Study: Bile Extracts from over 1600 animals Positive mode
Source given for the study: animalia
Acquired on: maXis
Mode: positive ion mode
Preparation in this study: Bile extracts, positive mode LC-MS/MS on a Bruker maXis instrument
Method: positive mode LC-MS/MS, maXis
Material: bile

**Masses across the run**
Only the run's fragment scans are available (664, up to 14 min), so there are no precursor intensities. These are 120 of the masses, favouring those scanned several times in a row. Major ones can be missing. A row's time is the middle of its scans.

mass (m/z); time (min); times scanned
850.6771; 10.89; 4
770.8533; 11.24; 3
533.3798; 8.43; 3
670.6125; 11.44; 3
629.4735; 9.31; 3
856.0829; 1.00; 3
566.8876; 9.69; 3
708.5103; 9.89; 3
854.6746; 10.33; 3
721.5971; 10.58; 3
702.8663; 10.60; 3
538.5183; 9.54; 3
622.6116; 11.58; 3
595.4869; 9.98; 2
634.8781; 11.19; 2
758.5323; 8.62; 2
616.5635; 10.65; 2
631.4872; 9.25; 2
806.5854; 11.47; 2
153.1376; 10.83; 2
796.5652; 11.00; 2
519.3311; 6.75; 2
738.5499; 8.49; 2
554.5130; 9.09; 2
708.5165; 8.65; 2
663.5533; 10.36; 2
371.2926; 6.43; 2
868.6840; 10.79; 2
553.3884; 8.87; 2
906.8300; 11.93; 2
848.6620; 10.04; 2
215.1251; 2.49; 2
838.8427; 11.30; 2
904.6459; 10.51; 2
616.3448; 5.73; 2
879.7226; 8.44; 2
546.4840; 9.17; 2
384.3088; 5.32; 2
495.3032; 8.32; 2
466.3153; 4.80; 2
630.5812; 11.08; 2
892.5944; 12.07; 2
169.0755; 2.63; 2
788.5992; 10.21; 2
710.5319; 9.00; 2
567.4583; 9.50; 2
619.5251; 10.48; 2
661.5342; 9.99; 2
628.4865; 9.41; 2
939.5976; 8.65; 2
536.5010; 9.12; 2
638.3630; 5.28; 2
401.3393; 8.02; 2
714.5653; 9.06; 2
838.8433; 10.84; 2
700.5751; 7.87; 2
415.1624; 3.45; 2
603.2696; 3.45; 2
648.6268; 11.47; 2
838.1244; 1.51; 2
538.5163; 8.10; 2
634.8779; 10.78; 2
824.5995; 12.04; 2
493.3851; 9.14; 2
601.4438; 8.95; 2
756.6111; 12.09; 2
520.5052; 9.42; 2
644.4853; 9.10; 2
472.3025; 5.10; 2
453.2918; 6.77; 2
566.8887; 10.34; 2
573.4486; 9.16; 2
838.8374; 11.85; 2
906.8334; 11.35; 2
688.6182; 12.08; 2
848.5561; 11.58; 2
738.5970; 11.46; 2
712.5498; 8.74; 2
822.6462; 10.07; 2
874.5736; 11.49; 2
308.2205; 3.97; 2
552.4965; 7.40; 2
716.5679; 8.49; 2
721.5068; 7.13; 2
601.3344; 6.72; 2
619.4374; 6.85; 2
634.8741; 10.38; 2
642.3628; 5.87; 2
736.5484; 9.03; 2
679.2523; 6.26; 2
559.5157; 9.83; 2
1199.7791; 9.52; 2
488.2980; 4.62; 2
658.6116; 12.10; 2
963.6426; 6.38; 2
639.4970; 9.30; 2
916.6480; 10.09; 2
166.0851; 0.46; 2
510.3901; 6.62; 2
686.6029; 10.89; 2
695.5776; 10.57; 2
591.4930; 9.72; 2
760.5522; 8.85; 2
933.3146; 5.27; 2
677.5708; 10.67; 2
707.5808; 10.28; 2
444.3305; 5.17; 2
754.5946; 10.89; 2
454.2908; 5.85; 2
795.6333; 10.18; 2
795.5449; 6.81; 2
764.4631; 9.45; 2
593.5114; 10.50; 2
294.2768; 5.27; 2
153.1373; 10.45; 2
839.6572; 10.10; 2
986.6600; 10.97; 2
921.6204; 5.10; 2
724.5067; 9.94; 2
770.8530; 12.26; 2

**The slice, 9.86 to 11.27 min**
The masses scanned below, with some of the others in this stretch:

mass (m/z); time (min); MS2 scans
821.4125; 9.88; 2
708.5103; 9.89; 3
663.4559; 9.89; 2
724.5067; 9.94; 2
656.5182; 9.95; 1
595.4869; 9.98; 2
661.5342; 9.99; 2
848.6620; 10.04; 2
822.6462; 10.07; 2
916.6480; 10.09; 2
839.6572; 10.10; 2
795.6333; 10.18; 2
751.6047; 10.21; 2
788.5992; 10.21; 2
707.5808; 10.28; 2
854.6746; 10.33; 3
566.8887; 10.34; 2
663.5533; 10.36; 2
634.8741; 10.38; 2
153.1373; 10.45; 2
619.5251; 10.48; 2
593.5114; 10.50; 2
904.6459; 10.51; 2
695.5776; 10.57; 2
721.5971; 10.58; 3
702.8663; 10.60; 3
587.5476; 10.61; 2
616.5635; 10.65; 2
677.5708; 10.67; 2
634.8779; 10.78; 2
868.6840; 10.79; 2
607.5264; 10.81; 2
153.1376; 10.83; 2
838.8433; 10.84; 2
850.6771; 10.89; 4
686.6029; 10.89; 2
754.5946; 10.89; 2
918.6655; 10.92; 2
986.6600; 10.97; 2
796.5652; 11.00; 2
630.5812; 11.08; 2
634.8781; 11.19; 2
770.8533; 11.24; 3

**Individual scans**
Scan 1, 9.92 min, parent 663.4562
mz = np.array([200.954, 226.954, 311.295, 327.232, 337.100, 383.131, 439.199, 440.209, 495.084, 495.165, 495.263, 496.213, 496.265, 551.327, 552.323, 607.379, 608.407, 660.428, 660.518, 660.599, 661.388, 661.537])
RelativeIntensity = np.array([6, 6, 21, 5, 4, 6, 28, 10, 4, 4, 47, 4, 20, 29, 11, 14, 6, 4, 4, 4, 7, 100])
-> Best ion formula, uncertain: C42H64O4P+. A better scan would help confirm this.

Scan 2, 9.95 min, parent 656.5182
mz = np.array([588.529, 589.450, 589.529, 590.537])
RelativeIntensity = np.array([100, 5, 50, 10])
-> Reads as inorganic or metal-containing ion.

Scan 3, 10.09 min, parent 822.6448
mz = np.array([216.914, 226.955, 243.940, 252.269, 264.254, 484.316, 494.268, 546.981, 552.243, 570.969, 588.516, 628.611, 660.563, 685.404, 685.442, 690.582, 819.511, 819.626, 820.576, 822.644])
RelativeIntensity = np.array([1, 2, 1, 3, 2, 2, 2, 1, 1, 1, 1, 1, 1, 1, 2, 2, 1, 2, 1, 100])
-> Best ion formula, uncertain: C46H89NNaO9+. A better scan would help confirm this.

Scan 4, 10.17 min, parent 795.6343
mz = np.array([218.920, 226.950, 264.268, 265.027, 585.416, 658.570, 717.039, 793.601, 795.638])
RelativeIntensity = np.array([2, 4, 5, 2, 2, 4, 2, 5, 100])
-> Best ion formula, uncertain: C46H88N2O6P+.

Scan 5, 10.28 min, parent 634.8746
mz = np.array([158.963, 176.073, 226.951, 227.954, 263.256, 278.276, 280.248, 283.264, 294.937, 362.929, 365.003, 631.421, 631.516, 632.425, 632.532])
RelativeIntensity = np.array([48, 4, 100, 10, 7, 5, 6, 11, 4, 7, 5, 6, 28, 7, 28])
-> Reads as salt cluster ion. A better scan would help confirm this.

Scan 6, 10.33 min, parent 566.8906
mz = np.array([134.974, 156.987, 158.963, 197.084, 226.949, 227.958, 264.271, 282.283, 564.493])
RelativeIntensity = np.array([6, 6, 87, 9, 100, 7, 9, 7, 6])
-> Reads as salt cluster ion.

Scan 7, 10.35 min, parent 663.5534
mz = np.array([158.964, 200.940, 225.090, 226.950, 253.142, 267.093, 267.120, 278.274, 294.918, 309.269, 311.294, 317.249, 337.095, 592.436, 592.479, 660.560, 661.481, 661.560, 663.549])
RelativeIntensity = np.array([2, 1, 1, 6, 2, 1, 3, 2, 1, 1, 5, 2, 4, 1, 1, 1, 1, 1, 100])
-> Best ion formula, uncertain: C41H75O6+. A better scan would help confirm this.

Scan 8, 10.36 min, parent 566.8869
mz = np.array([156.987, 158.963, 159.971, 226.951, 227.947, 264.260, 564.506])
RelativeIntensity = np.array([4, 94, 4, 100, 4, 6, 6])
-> Reads as salt cluster ion.

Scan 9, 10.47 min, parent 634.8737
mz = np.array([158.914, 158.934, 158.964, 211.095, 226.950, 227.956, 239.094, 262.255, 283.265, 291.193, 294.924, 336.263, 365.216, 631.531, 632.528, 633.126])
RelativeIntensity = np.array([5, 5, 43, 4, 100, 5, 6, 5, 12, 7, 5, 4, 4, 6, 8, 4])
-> Reads as salt cluster ion. A better scan would help confirm this.

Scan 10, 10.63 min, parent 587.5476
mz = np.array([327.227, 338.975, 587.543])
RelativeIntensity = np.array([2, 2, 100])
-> Reads as inorganic or metal-containing ion. A better scan would help confirm this.

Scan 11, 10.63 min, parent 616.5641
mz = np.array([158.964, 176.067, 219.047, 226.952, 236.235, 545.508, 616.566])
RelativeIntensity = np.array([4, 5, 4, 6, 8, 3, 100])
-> A weak lead: Cer 40:4;O2, C40H73NO3, [M+H]+.

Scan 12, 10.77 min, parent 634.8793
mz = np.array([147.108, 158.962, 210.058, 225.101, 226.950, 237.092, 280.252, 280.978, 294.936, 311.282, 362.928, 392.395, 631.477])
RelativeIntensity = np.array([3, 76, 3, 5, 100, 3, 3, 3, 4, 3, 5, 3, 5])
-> Reads as salt cluster ion.

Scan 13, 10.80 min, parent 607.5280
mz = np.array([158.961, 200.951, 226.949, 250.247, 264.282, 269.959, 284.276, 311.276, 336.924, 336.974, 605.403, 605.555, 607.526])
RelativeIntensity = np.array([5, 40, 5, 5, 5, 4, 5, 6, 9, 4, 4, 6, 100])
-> Reads as inorganic or metal-containing ion. A better scan would help confirm this.

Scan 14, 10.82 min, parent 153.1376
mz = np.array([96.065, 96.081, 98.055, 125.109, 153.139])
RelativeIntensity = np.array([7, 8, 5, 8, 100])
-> Composition C9H17N2+; not identified further.

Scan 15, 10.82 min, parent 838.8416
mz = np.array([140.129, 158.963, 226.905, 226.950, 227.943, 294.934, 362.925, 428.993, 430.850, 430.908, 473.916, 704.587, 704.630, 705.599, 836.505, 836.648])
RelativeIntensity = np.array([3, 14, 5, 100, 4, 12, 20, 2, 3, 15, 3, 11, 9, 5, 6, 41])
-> Reads as salt cluster ion.

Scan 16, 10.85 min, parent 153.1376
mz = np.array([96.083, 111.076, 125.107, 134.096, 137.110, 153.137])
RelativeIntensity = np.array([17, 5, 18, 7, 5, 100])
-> Composition C9H17N2+; not identified further.

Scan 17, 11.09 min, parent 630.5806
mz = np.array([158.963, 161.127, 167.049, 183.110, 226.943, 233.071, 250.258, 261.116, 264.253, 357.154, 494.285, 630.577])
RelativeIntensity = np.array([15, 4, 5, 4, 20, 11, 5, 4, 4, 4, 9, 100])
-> Best ion formula, uncertain: C39H77NNaO3+. A better scan would help confirm this.

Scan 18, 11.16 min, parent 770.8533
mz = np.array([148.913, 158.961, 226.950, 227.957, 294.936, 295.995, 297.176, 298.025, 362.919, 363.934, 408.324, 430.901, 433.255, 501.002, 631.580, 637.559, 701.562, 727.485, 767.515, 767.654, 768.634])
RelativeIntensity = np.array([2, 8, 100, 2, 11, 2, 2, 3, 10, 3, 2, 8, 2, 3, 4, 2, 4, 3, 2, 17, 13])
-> Reads as salt cluster ion.

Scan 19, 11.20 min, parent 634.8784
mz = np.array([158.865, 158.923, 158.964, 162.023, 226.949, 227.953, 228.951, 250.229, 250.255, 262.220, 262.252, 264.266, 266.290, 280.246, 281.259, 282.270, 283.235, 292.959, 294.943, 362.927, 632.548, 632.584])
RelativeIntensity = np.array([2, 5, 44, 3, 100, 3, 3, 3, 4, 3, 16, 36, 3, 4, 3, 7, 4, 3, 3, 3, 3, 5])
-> Reads as salt cluster ion. A better scan would help confirm this.

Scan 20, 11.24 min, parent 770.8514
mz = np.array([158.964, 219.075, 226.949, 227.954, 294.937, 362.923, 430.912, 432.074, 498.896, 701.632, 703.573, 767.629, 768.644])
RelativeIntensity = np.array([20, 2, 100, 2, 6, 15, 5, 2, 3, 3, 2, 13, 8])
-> Reads as salt cluster ion. A better scan would help confirm this.

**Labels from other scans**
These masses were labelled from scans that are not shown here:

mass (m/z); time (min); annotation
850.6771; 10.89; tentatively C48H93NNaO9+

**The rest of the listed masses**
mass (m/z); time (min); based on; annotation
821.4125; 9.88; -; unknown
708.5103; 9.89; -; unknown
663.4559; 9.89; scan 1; tentatively C42H64O4P+
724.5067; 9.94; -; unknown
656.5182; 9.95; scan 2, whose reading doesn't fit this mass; unknown
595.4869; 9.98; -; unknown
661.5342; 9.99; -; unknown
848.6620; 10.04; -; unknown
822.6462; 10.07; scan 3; tentatively C46H89NNaO9+
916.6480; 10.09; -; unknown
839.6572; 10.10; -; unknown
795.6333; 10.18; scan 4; tentatively C46H88N2O6P+
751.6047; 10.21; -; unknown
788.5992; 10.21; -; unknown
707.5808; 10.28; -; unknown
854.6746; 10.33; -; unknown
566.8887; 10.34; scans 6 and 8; probably a salt cluster ion
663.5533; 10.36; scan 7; tentatively C41H75O6+
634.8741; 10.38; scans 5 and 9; probably a salt cluster ion
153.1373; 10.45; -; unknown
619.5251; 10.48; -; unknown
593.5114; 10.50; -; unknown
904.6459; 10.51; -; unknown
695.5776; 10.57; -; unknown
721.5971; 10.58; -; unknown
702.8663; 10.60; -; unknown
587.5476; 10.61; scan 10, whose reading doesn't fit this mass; unknown
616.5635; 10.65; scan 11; tentatively Cer 40:4;O2, C40H73NO3 [M+H]+
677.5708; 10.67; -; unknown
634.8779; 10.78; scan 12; probably a salt cluster ion
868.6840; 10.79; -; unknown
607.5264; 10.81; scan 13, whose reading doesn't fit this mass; unknown
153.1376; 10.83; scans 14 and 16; probably C9H17N2+
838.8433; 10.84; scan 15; probably a salt cluster ion
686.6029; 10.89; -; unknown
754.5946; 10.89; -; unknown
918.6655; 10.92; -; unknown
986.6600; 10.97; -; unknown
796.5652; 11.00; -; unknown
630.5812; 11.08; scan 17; tentatively C39H77NNaO3+
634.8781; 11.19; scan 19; probably a salt cluster ion
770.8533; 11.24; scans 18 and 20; probably a salt cluster ion